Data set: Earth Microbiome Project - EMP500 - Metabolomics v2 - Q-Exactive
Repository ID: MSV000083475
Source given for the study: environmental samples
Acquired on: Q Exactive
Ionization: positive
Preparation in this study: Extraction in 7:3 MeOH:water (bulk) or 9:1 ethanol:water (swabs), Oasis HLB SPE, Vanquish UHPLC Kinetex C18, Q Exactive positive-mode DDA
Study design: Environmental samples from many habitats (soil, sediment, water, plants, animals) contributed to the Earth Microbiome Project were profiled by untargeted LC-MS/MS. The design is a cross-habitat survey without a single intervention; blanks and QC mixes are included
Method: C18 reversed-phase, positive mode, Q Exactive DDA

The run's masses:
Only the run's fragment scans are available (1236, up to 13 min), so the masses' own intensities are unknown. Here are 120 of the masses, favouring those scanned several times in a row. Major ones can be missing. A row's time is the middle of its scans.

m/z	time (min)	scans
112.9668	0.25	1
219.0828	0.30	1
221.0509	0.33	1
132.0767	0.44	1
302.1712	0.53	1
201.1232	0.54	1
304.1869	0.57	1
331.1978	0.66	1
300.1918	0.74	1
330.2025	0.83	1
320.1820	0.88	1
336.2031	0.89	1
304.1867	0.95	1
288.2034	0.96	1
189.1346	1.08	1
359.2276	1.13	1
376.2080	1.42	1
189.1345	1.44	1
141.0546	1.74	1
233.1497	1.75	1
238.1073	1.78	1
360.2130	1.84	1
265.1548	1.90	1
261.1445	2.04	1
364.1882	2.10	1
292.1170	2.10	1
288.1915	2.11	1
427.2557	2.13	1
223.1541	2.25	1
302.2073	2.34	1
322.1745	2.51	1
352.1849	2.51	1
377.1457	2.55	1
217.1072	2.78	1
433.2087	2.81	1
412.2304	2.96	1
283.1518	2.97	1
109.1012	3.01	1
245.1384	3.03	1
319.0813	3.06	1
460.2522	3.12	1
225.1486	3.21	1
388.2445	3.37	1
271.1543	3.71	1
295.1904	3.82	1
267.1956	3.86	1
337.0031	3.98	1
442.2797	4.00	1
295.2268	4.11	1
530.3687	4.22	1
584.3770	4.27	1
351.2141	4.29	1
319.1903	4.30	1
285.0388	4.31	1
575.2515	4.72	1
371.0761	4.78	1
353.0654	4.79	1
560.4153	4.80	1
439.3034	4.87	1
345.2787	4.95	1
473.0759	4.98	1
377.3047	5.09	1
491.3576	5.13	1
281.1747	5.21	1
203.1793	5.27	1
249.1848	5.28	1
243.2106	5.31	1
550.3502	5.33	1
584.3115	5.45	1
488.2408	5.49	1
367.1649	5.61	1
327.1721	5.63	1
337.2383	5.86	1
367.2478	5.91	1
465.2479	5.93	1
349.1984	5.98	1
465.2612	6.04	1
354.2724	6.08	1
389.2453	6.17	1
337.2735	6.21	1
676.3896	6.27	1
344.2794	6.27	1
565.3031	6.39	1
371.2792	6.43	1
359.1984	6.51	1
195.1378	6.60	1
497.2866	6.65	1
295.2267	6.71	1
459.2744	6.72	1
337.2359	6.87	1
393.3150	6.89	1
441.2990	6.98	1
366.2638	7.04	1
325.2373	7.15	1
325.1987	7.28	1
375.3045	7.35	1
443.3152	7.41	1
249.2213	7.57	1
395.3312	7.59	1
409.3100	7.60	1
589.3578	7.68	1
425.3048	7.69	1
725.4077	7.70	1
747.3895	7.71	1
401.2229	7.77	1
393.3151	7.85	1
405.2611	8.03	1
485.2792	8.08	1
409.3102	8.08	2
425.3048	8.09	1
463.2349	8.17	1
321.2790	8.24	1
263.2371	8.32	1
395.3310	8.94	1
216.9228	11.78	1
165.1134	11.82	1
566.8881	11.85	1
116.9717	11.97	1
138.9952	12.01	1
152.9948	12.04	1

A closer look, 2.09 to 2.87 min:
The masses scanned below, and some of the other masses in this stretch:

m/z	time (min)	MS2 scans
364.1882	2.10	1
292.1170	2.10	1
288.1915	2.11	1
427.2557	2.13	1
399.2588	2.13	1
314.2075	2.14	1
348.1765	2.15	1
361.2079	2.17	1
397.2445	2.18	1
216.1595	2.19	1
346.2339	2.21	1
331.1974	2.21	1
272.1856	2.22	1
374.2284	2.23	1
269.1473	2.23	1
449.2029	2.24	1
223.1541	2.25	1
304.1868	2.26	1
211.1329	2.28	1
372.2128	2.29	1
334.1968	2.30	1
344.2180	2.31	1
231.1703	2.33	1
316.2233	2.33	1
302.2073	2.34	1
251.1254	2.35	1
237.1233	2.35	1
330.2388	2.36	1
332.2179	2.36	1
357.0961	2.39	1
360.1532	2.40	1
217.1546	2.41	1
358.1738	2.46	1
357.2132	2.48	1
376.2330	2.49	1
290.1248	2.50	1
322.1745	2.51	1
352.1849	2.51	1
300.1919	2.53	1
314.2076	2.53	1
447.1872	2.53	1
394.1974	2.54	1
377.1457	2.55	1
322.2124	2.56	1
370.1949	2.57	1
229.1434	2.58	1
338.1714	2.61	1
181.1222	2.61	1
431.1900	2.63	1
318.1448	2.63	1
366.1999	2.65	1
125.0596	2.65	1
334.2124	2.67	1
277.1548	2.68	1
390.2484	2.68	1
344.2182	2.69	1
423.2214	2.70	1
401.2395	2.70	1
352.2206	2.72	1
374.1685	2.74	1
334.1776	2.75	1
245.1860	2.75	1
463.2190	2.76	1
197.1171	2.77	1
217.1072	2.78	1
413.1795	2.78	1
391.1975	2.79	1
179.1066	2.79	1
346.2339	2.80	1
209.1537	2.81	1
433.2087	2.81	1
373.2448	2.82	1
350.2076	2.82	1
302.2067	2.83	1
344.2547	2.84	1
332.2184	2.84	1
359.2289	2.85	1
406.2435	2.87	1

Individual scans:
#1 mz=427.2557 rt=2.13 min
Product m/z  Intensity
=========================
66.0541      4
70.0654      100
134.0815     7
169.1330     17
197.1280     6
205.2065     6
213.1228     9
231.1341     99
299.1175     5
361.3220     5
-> Small ions: 134.0815 C5H12NO3+, 70.0654 C4H8N+. Often a marker: 70.0654 (proline immonium); isomers are possible. No confident formula. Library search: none.

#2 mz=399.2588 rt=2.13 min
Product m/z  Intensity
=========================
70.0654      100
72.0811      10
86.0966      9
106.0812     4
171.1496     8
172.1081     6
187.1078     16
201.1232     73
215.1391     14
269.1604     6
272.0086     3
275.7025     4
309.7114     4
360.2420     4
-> Small ions: 172.1081 C7H14N3O2+, 171.1496 C9H19N2O+, 86.0966 C5H12N+, 72.0811 C4H10N+, 70.0654 C4H8N+. Often a marker: 70.0654 (proline immonium); isomers are possible. No confident formula. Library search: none.

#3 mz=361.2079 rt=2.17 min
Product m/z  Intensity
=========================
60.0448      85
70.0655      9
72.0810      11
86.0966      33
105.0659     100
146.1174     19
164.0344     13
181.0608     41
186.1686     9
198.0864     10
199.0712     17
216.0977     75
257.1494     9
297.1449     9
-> Ion C15H29N4O6+, likely [M+H]+ of C15H28N4O6; structure open.
Assigned peaks: 297.1449: C14H21N2O5+ | 257.1494: C12H21N2O4+ | 216.0977: C8H14N3O4+ | 199.0712: C8H11N2O4+ | 198.0864: C8H12N3O3+ | 181.0608: C8H9N2O3+ | 164.0344: C8H6NO3+ | 146.1174: C7H16NO2+ | 105.0659: C3H9N2O2+ | 86.0966: C5H12N+ | 72.0810: C4H10N+ | 70.0655: C4H8N+ | 60.0448: C2H6NO+

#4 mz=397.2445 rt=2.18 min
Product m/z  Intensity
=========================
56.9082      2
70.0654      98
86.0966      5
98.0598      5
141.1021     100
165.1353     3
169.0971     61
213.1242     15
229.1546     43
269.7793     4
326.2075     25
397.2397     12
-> Ion C19H33N4O5+, likely [M+H]+ of C19H32N4O5; structure open. Likely class: Polypeptides.
Assigned peaks: 397.2397: precursor | 326.2075: C16H28N3O4+ | 229.1546: C11H21N2O3+ | 213.1242: C10H17N2O3+ | 169.0971: C8H13N2O2+ | 141.1021: C7H13N2O+ | 98.0598: C5H8NO+ | 86.0966: C5H12N+ | 70.0654: C4H8N+

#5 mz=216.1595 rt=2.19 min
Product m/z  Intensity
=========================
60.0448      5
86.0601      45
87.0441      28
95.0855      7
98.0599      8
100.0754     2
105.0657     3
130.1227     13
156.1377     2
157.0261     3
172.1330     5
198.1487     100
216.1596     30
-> Level 3: related to the [M+H]+ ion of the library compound, CCCCCC(O)C=CCNCCCC(=O)O, with -C2H4 (-28.0313 Da). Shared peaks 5, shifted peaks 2. Likely C11H21NO3, observed as [M+H]+. Treat the relationship as a lead only.
Assigned peaks: 216.1596: precursor | 198.1487: C11H20NO2+ | 98.0599: C5H8NO+ | 95.0855: C7H11+ | 87.0441: C4H7O2+ | 86.0601: C4H8NO+

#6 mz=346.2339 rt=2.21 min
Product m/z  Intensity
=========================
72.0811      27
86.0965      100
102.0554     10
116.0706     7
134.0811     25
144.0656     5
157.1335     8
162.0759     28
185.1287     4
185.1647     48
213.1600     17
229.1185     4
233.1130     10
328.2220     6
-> Ion C16H32N3O5+, likely [M+H]+ of C16H31N3O5; structure open.
Assigned peaks: 233.1130: C9H17N2O5+ | 213.1600: C11H21N2O2+ | 185.1647: C10H21N2O+ | 162.0759: C6H12NO4+ | 157.1335: C8H17N2O+ | 144.0656: C6H10NO3+ | 134.0811: C5H12NO3+ | 116.0706: C5H10NO2+ | 102.0554: C4H8NO2+ | 86.0965: C5H12N+ | 72.0811: C4H10N+

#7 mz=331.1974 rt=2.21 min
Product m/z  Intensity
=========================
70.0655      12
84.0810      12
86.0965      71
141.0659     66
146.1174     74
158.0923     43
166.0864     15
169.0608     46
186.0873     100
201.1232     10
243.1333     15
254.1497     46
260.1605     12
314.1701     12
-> Ion C14H27N4O5+, likely [M+H]+ of C14H26N4O5; structure open.
Assigned peaks: 314.1701: C14H24N3O5+ | 260.1605: C11H22N3O4+ | 254.1497: C12H20N3O3+ | 243.1333: C11H19N2O4+ | 201.1232: C9H17N2O3+ | 186.0873: C7H12N3O3+ | 169.0608: C7H9N2O3+ | 166.0864: C9H12NO2+ | 158.0923: C6H12N3O2+ | 146.1174: C7H16NO2+ | 141.0659: C6H9N2O2+ | 86.0965: C5H12N+ | 84.0810: C5H10N+ | 70.0655: C4H8N+

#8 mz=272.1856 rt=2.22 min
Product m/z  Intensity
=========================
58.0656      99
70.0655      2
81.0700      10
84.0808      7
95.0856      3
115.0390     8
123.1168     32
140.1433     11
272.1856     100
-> Ion C14H26NO4+, likely [M+H]+ of C14H25NO4; structure open.
Candidates for C14H25NO4 [M+H]+, with the chance of each: COC(=O)CCC(=O)OC1CC(C)(C)NC(C)(C)C1: 25% | CC1(C)CC(OC(=O)CCCC(=O)O)CC(C)(C)N1: 23% | CC(CC(=O)OC1CC(C)(C)NC(C)(C)C1)C(=O)O: 4% | something else: 48%
Assigned peaks: 272.1856: precursor | 140.1433: C9H18N+ | 123.1168: C9H15+ | 115.0390: C5H7O3+ | 84.0808: C5H10N+ | 81.0700: C6H9+ | 58.0656: C3H8N+

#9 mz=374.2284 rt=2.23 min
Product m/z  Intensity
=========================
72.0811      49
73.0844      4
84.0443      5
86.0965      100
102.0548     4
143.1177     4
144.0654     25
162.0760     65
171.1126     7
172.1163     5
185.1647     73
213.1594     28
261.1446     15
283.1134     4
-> Ion C17H32N3O6+, likely [M+H]+ of C17H31N3O6; structure open.
Assigned peaks: 261.1446: C11H21N2O5+ | 213.1594: C11H21N2O2+ | 185.1647: C10H21N2O+ | 171.1126: C8H15N2O2+ | 162.0760: C6H12NO4+ | 144.0654: C6H10NO3+ | 143.1177: C7H15N2O+ | 102.0548: C4H8NO2+ | 86.0965: C5H12N+ | 84.0443: C4H6NO+ | 72.0811: C4H10N+

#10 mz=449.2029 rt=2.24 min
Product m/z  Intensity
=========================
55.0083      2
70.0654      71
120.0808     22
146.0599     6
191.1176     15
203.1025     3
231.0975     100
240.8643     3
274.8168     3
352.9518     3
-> Ion C21H29N4O7+, likely [M+H]+ of C21H28N4O7; structure open. Likely class: Polypeptides.
Candidates for C21H28N4O7 [M+H]+, with the chance of each: CC(N)C(=O)NC(Cc1ccccc1)C(=O)N1CCCC1C(=O)NC(CC(=O)O)C(=O)O (in silico): 12% | CC(NC(=O)C(N)Cc1ccccc1)C(=O)N1CCCC1C(=O)NC(CC(=O)O)C(=O)O (in silico): 3% | something else: 85%
Assigned peaks: 231.0975: C9H15N2O5+ | 191.1176: C11H15N2O+ | 146.0599: C9H8NO+ | 120.0808: C8H10N+ | 70.0654: C4H8N+

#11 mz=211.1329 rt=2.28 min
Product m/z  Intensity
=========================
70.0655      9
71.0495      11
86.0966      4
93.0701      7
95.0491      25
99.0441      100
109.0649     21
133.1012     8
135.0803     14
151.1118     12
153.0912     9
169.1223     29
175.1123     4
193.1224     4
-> Ion formula C12H19O3+; adduct and structure open.
Assigned peaks: 193.1224: C12H17O2+ | 169.1223: C10H17O2+ | 153.0912: C9H13O2+ | 151.1118: C10H15O+ | 135.0803: C9H11O+ | 109.0649: C7H9O+ | 99.0441: C5H7O2+ | 95.0491: C6H7O+ | 93.0701: C7H9+ | 71.0495: C4H7O+

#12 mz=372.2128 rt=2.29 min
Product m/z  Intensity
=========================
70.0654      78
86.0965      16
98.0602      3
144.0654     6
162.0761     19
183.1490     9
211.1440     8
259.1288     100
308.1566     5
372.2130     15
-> Ion C17H30N3O6+, likely [M+H]+ of C17H29N3O6; structure open.
Assigned peaks: 372.2130: precursor | 259.1288: C11H19N2O5+ | 211.1440: C11H19N2O2+ | 183.1490: C10H19N2O+ | 162.0761: C6H12NO4+ | 144.0654: C6H10NO3+ | 86.0965: C5H12N+ | 70.0654: C4H8N+

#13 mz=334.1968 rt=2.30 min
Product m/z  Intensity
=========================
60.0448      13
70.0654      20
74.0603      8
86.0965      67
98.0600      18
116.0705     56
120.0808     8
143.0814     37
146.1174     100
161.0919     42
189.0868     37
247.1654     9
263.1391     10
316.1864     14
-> Ion C14H28N3O6+, likely [M+H]+ of C14H27N3O6; structure open.
Assigned peaks: 316.1864: C14H26N3O5+ | 263.1391: C14H19N2O3+ | 247.1654: C11H23N2O4+ | 189.0868: C7H13N2O4+ | 161.0919: C6H13N2O3+ | 146.1174: C7H16NO2+ | 143.0814: C6H11N2O2+ | 120.0808: C8H10N+ | 116.0705: C5H10NO2+ | 98.0600: C5H8NO+ | 86.0965: C5H12N+ | 74.0603: C3H8NO+ | 70.0654: C4H8N+ | 60.0448: C2H6NO+

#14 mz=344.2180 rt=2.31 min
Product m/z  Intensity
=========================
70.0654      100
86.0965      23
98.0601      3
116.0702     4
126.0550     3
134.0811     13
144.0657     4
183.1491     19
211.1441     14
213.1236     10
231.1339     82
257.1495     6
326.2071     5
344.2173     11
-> Level 3: related to the [M+H]+ ion of diprotin A, CCC(C)C(N)C(=O)N1CCCC1C(=O)NC(C(=O)O)C(C)CC, with +O -CH2 (+1.9793 Da). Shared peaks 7, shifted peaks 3. That gives C16H29N3O5 ([M+H]+).
Assigned peaks: 344.2173: precursor | 231.1339: C10H19N2O4+ | 213.1236: C10H17N2O3+ | 211.1441: C11H19N2O2+ | 183.1491: C10H19N2O+ | 134.0811: C5H12NO3+ | 126.0550: C6H8NO2+ | 116.0702: C5H10NO2+ | 98.0601: C5H8NO+ | 86.0965: C5H12N+ | 70.0654: C4H8N+

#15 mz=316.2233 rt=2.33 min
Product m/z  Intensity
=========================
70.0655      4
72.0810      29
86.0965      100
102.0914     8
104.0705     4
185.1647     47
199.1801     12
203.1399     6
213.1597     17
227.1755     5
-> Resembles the [M+H]+ spectrum of H-Leu-Ile-OH (CCC(C)C(NC(=O)C(N)CC(C)C)C(=O)O, m/z 245.1860); the precursor differs by +C3H5NO. (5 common, 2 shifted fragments) Formula C15H29N3O4, [M+H]+. Treat the relationship as a lead only.
Assigned peaks: 203.1399: C9H19N2O3+ | 199.1801: C11H23N2O+ | 185.1647: C10H21N2O+ | 86.0965: C5H12N+ | 72.0810: C4H10N+ | 70.0655: C4H8N+

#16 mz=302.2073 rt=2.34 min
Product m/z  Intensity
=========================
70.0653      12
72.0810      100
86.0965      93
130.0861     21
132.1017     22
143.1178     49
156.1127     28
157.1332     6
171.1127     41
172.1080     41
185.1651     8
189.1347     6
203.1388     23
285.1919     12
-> Ion C14H28N3O4+, likely [M+H]+ of C14H27N3O4; structure open.
Candidates for C14H27N3O4 [M+H]+, with the chance of each: Ala-Val-Ile, CCC(C)C(NC(=O)C(NC(=O)C(C)N)C(C)C)C(=O)O: 17% | Ala-Val-Leu, CC(C)CC(NC(=O)C(NC(=O)C(C)N)C(C)C)C(=O)O: 12% | something else: 71%
Assigned peaks: 203.1388: C9H19N2O3+ | 185.1651: C10H21N2O+ | 172.1080: C7H14N3O2+ | 171.1127: C8H15N2O2+ | 157.1332: C8H17N2O+ | 156.1127: C7H14N3O+ | 143.1178: C7H15N2O+ | 132.1017: C6H14NO2+ | 130.0861: C6H12NO2+ | 86.0965: C5H12N+ | 72.0810: C4H10N+ | 70.0653: C4H8N+

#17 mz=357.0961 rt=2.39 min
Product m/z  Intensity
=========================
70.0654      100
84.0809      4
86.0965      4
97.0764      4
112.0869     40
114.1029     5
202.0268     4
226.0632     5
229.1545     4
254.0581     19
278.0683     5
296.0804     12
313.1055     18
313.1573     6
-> Precursor loses CO2 to 313.1055. Small ions: 112.0869 C5H10N3+, 70.0654 C4H8N+. Often a marker: 70.0654 (proline immonium); isomers are possible. No confident formula. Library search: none.

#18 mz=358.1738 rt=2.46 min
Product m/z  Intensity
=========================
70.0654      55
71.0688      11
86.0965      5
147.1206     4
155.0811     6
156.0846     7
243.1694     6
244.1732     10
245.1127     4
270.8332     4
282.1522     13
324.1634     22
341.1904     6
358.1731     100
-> Ion formula C17H25N3NaO4+; adduct and structure open. This ion alone may not settle the call.

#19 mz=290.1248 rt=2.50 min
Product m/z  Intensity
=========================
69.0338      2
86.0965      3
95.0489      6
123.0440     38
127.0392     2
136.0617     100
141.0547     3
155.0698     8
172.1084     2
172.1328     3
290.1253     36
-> Best ion formula, uncertain: C13H16N5O3+.
Assigned peaks: 290.1253: precursor | 155.0698: C8H11O3+ | 136.0617: C5H6N5+ | 123.0440: C7H7O2+ | 95.0489: C6H7O+

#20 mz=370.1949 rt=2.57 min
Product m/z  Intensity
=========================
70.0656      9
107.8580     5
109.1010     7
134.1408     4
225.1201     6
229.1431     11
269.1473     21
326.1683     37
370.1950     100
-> Ion C15H29N3NaO6+, likely [M+Na]+ of C15H29N3O6; structure open.
Assigned peaks: 370.1950: precursor | 326.1683: C13H25N3NaO5+ | 269.1473: C11H22N2NaO4+ | 229.1431: C12H21O4+ | 225.1201: C9H18N2NaO3+ | 109.1010: C8H13+ | 70.0656: C4H8N+

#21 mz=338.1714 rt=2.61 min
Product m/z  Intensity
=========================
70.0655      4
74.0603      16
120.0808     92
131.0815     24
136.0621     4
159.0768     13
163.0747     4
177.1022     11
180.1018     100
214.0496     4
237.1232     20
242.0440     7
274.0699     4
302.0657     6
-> Ion C16H24N3O5+, likely [M+H]+ of C16H23N3O5; structure open.
Assigned peaks: 237.1232: C12H17N2O3+ | 180.1018: C10H14NO2+ | 177.1022: C10H13N2O+ | 159.0768: C6H11N2O3+ | 131.0815: C5H11N2O2+ | 120.0808: C8H10N+ | 74.0603: C3H8NO+ | 70.0655: C4H8N+

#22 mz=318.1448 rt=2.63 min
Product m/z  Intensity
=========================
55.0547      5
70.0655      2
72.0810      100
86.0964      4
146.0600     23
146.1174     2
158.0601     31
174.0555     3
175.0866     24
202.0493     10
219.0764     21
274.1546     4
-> Ion formula C16H20N3O4+; adduct and structure open. Likely class: Carboxylic acids and derivatives.
Assigned peaks: 219.0764: C11H11N2O3+ | 202.0493: C11H8NO3+ | 175.0866: C10H11N2O+ | 158.0601: C10H8NO+ | 146.0600: C9H8NO+ | 72.0810: C4H10N+ | 55.0547: C4H7+

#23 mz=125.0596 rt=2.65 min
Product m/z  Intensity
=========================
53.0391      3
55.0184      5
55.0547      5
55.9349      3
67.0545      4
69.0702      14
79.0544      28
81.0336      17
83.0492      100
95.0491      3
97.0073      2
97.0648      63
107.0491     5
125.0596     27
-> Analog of Benzyl alcohol (OCc1ccccc1); mass difference +15.9949, +O. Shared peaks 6, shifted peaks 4. That gives C7H8O2 ([M+H]+). Most simply an extra oxygen (hydroxylated or oxidized form), position undetermined.
Assigned peaks: 125.0596: precursor | 107.0491: C7H7O+ | 97.0648: C6H9O+ | 95.0491: C6H7O+ | 83.0492: C5H7O+ | 81.0336: C5H5O+ | 79.0544: C6H7+ | 69.0702: C5H9+ | 67.0545: C5H7+ | 55.0547: C4H7+ | 53.0391: C4H5+

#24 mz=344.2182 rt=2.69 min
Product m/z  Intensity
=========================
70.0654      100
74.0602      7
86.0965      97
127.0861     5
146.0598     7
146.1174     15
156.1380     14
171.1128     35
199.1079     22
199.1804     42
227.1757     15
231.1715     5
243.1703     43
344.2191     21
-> Ion C16H30N3O5+, likely [M+H]+ of C16H29N3O5; structure open.
Candidates for C16H29N3O5 [M+H]+, with the chance of each: CCC(C)C(NC(=O)C1CCCN1C(=O)C(N)C(C)O)C(=O)OC (in silico): 12% | something else: 88%
Assigned peaks: 344.2191: precursor | 243.1703: C12H23N2O3+ | 227.1757: C12H23N2O2+ | 199.1804: C11H23N2O+ | 199.1079: C9H15N2O3+ | 171.1128: C8H15N2O2+ | 156.1380: C9H18NO+ | 146.1174: C7H16NO2+ | 146.0598: C9H8NO+ | 127.0861: C6H11N2O+ | 86.0965: C5H12N+ | 74.0602: C3H8NO+ | 70.0654: C4H8N+

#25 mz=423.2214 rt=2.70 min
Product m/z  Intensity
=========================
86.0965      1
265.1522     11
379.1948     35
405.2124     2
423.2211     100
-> Ion C18H32N4NaO6+, likely [M+Na]+ of C18H32N4O6; structure open.
Assigned peaks: 423.2211: precursor | 379.1948: C16H28N4NaO5+ | 265.1522: C12H22N2NaO3+ | 86.0965: C5H12N+

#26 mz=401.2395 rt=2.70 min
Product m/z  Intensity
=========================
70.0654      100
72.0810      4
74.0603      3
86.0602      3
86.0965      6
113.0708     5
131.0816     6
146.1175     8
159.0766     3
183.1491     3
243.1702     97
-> Appears at about the same time as scan 25, and together they fit one molecule, C18H32N4O6, as [M+Na]+ there and [M+H]+ here. So this ion is probably C18H33N4O6+.
Assigned peaks: 243.1702: C12H23N2O3+ | 146.1175: C7H16NO2+ | 131.0816: C5H11N2O2+ | 113.0708: C5H9N2O+ | 86.0965: C5H12N+ | 72.0810: C4H10N+ | 70.0654: C4H8N+

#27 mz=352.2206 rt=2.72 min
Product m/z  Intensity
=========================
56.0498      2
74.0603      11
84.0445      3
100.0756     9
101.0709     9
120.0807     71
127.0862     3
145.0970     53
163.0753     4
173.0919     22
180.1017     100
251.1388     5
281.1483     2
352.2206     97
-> Ion C16H31N3NaO4+, likely [M+Na]+ of C16H31N3O4; structure open. A better scan would help confirm this.
Assigned peaks: 352.2206: precursor | 251.1388: C13H19N2O3+ | 180.1017: C10H14NO2+ | 173.0919: C7H13N2O3+ | 145.0970: C6H13N2O2+ | 120.0807: C8H10N+ | 101.0709: C4H9N2O+ | 100.0756: C5H10NO+ | 74.0603: C3H8NO+

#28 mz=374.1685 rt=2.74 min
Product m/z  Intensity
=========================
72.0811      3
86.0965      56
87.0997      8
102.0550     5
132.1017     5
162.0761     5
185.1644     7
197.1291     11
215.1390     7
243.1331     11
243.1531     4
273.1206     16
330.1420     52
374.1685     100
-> Ion C17H25N3NaO5+, likely [M+Na]+ of C17H25N3O5; structure open. A better scan would help confirm this.
Assigned peaks: 374.1685: precursor | 330.1420: C15H21N3NaO4+ | 273.1206: C13H18N2NaO3+ | 243.1331: C11H19N2O4+ | 215.1390: C10H19N2O3+ | 185.1644: C10H21N2O+ | 162.0761: C6H12NO4+ | 132.1017: C6H14NO2+ | 102.0550: C4H8NO2+ | 86.0965: C5H12N+ | 72.0811: C4H10N+

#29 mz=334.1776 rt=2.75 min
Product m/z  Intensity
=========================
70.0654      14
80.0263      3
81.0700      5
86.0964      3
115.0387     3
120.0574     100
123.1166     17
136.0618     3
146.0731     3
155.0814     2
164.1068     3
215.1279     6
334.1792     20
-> Ion C16H29ClNO4+, likely [M+H]+ of C16H28ClNO4; structure open.
Candidates for C16H28ClNO4 [M+H]+, with the chance of each: CC1(C)CC(OC(=O)CCCC(=O)O)CC(C)(C)N1CCCl (in silico): 14% | something else: 86%
Assigned peaks: 334.1792: precursor | 215.1279: C11H19O4+ | 123.1166: C9H15+ | 120.0574: C5H11ClN+ | 81.0700: C6H9+ | 70.0654: C4H8N+

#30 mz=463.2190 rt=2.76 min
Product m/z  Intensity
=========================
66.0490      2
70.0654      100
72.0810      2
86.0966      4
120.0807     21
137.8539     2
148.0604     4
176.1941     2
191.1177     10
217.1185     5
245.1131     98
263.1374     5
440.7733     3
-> Ion C22H31N4O7+, likely [M+H]+ of C22H30N4O7; structure open.
Candidates for C22H30N4O7 [M+H]+, with the chance of each: CC(NC(=O)C(N)Cc1ccccc1)C(=O)N1CCCC1C(=O)NC(CCC(=O)O)C(=O)O (in silico): 11% | CC(N)C(=O)NC(Cc1ccccc1)C(=O)N1CCCC1C(=O)NC(CCC(=O)O)C(=O)O (in silico): 7% | something else: 82%
Assigned peaks: 245.1131: C10H17N2O5+ | 217.1185: C9H17N2O4+ | 191.1177: C11H15N2O+ | 120.0807: C8H10N+ | 70.0654: C4H8N+

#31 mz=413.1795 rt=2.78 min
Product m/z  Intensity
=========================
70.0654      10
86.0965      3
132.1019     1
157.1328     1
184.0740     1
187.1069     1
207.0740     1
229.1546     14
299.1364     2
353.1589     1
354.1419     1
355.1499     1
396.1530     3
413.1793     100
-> Precursor loses NH3 to 396.1530. Formula candidates: C19H26N4NaO5+, score 0.58. Top candidate: [M+Na]+ of C19H26N4O5. If C19H26N4NaO5+: assigned ions: 396.1530 C19H23N3NaO5+, 354.1419 C17H21N3NaO4+, 353.1589 C17H22N4NaO3+, 299.1364 C15H20N2NaO3+, 229.1546 C11H21N2O3+, 207.0740 C8H12N2NaO3+, 187.1069 C8H15N2O3+, 157.1328 C8H17N2O+, 132.1019 C6H14NO2+, 86.0965 C5H12N+, 70.0654 C4H8N+. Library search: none.

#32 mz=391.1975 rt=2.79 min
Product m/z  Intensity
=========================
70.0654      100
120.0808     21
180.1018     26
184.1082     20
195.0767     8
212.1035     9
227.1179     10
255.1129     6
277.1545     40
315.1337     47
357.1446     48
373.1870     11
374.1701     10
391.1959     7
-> Ion C19H27N4O5+, likely [M+H]+ of C19H26N4O5; structure open.
Candidates for C19H26N4O5 [M+H]+, with the chance of each: COC(=O)C(Cc1ccccc1)NC(=O)C1CCCN1C(=O)C(N)CC(N)=O (in silico): 21% | something else: 79%
Assigned peaks: 391.1959: precursor | 374.1701: C19H24N3O5+ | 373.1870: C19H25N4O4+ | 315.1337: C17H19N2O4+ | 277.1545: C15H21N2O3+ | 255.1129: C15H15N2O2+ | 227.1179: C14H15N2O+ | 212.1035: C9H14N3O3+ | 195.0767: C9H11N2O3+ | 184.1082: C8H14N3O2+ | 180.1018: C10H14NO2+ | 120.0808: C8H10N+ | 70.0654: C4H8N+

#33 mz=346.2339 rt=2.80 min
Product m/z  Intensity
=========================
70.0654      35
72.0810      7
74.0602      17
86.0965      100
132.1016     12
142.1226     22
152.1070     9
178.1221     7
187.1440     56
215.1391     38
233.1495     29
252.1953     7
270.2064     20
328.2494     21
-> Ion C16H32N3O5+, likely [M+H]+ of C16H31N3O5; structure open.
Candidates for C16H31N3O5 [M+H]+, with the chance of each: Thr-Ile-Ile, CCC(C)C(NC(=O)C(NC(=O)C(N)C(C)O)C(C)CC)C(=O)O: 13% | Thr-Ile-Leu, CCC(C)C(NC(=O)C(N)C(C)O)C(=O)NC(CC(C)C)C(=O)O: 7% | Thr-Leu-Ile, CCC(C)C(NC(=O)C(CC(C)C)NC(=O)C(N)C(C)O)C(=O)O: 5% | something else: 75%
Assigned peaks: 270.2064: C15H28NO3+ | 252.1953: C15H26NO2+ | 233.1495: C10H21N2O4+ | 215.1391: C10H19N2O3+ | 187.1440: C9H19N2O2+ | 178.1221: C11H16NO+ | 152.1070: C9H14NO+ | 142.1226: C8H16NO+ | 132.1016: C6H14NO2+ | 86.0965: C5H12N+ | 74.0602: C3H8NO+ | 72.0810: C4H10N+ | 70.0654: C4H8N+

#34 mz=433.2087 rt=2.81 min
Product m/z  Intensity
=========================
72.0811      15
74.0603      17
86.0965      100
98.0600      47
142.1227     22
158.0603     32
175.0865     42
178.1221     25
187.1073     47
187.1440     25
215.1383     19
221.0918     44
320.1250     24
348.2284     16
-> Small ions: 142.1227 C8H16NO+, 98.0600 C5H8NO+, 86.0965 C5H12N+, 74.0603 C3H8NO+, 72.0811 C4H10N+. Often a marker: 86.0965 (leucine or isoleucine immonium); isomers are possible. Formula candidates: C21H29N4O6+, score 0.09. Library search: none.

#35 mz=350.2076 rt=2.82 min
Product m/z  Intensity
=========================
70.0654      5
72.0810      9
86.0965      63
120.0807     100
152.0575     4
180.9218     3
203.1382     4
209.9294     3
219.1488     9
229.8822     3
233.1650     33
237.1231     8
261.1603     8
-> Tentatively Phe-Ile-Ala, CCC(C)C(NC(=O)C(N)Cc1ccccc1)C(=O)NC(C)C(=O)O or a related isomer (C18H27N3O4, [M+H]+).
Candidates for C18H27N3O4 [M+H]+, with the chance of each: Phe-Ile-Ala, CCC(C)C(NC(=O)C(N)Cc1ccccc1)C(=O)NC(C)C(=O)O: 6% | Leu-Phe-Ala, CC(C)CC(N)C(=O)NC(Cc1ccccc1)C(=O)NC(C)C(=O)O: 6% | Ile-Phe-Ala, CCC(C)C(N)C(=O)NC(Cc1ccccc1)C(=O)NC(C)C(=O)O: 4% | Phe-Ala-Ile, CCC(C)C(NC(=O)C(C)NC(=O)C(N)Cc1ccccc1)C(=O)O: 3% | something else: 81%
Assigned peaks: 261.1603: C15H21N2O2+ | 237.1231: C12H17N2O3+ | 233.1650: C14H21N2O+ | 219.1488: C13H19N2O+ | 203.1382: C9H19N2O3+ | 120.0807: C8H10N+ | 86.0965: C5H12N+ | 72.0810: C4H10N+ | 70.0654: C4H8N+

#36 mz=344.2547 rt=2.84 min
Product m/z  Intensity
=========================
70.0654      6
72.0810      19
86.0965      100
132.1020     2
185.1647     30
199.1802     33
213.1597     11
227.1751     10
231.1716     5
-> Tentatively Val-Leu-Ile, CCC(C)C(NC(=O)C(CC(C)C)NC(=O)C(N)C(C)C)C(=O)O or a related isomer (C17H33N3O4, [M+H]+).
Assigned peaks: 227.1751: C12H23N2O2+ | 213.1597: C11H21N2O2+ | 199.1802: C11H23N2O+ | 185.1647: C10H21N2O+ | 86.0965: C5H12N+ | 72.0810: C4H10N+ | 70.0654: C4H8N+

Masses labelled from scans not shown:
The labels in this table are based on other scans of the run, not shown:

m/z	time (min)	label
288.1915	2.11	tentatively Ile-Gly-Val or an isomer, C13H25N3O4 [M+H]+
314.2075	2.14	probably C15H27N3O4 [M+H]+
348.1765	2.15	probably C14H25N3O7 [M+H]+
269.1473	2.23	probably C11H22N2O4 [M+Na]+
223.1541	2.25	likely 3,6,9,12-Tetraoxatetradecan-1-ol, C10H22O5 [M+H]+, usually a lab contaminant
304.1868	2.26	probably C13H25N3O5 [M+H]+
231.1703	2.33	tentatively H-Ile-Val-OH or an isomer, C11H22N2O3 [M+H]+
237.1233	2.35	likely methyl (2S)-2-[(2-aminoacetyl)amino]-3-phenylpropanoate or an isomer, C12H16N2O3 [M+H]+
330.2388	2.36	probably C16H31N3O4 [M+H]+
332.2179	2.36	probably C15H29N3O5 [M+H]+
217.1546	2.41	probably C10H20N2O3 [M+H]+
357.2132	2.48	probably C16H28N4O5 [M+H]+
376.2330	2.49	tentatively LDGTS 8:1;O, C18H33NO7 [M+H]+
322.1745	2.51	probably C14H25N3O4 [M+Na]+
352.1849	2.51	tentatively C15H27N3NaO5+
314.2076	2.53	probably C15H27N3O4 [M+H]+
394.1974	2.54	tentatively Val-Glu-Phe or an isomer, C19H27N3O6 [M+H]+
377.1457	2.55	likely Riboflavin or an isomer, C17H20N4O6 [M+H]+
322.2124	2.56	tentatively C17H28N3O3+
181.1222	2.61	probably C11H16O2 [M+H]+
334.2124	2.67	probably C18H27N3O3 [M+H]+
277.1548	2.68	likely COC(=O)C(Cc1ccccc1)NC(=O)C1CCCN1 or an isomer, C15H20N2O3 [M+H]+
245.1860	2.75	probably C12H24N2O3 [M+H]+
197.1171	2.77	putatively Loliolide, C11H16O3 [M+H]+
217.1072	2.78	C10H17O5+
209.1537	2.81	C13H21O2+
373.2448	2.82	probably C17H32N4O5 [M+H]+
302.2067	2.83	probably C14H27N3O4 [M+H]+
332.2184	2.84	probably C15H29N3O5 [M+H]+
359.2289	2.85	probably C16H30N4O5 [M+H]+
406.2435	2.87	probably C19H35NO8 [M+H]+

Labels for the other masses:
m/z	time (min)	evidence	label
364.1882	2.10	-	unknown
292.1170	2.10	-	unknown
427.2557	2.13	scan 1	unknown
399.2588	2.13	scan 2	unknown
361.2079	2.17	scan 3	probably C15H28N4O6 [M+H]+
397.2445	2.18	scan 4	probably C19H32N4O5 [M+H]+
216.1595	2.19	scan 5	probably C11H21NO3 [M+H]+
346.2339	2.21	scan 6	probably C16H31N3O5 [M+H]+
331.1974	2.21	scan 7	probably C14H26N4O5 [M+H]+
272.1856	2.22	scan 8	probably C14H25NO4 [M+H]+
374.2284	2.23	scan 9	probably C17H31N3O6 [M+H]+
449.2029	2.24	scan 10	probably C21H28N4O7 [M+H]+
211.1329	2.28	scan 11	C12H19O3+
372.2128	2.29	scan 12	probably C17H29N3O6 [M+H]+
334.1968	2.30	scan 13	probably C14H27N3O6 [M+H]+
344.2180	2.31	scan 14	probably C16H29N3O5 [M+H]+
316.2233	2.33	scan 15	probably C15H29N3O4 [M+H]+
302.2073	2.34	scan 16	probably C14H27N3O4 [M+H]+
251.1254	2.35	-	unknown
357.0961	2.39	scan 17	unknown
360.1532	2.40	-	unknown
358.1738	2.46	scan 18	probably C17H25N3NaO4+
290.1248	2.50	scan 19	tentatively C13H16N5O3+
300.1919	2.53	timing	probably [M+H]+ of the molecule that gives 322.1745 (C14H25N3O4)
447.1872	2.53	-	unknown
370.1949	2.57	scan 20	probably C15H29N3O6 [M+Na]+
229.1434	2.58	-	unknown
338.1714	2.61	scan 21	probably C16H23N3O5 [M+H]+
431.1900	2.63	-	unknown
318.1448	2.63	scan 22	C16H20N3O4+
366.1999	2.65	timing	probably [M+Na]+ of the molecule that gives 344.2182 (C16H29N3O5)
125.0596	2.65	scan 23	probably C7H8O2 [M+H]+
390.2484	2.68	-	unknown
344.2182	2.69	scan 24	probably C16H29N3O5 [M+H]+
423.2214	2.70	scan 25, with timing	probably [M+Na]+ of the molecule that gives 401.2395 (C18H32N4O6)
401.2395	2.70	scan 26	probably C18H32N4O6 [M+H]+
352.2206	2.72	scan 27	probably C16H31N3O4 [M+Na]+
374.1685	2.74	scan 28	probably C17H25N3O5 [M+Na]+
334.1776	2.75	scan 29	probably C16H28ClNO4 [M+H]+
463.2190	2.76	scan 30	probably C22H30N4O7 [M+H]+
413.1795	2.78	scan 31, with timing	probably [M+Na]+ of the molecule that gives 391.1975 (C19H26N4O5)
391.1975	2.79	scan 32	probably C19H26N4O5 [M+H]+
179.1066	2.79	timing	probably [M+H-H2O]+ of the molecule that gives 197.1171 (putatively Loliolide)
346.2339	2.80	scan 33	probably C16H31N3O5 [M+H]+
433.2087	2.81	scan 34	unknown
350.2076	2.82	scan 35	tentatively Phe-Ile-Ala or an isomer, C18H27N3O4 [M+H]+
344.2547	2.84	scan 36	tentatively Val-Leu-Ile or an isomer, C17H33N3O4 [M+H]+

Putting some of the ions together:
- At 2.51 min, 2 masses probably come from one molecule, C14H25N3O4: 322.1745 [M+Na]+ and 300.1919 [M+H]+.
- At 2.69 min, 2 masses probably come from one molecule, C16H29N3O5: 344.2182 [M+H]+ and 366.1999 [M+Na]+.
- At 2.70 min, 2 masses probably come from one molecule, C18H32N4O6: 401.2395 [M+H]+ and 423.2214 [M+Na]+.
- At 2.77 min, 2 masses probably come from one molecule, putatively Loliolide (C11H16O3): 197.1171 [M+H]+ and 179.1066 [M+H-H2O]+.
- At 2.79 min, 2 masses probably come from one molecule, C19H26N4O5: 391.1975 [M+H]+ and 413.1795 [M+Na]+.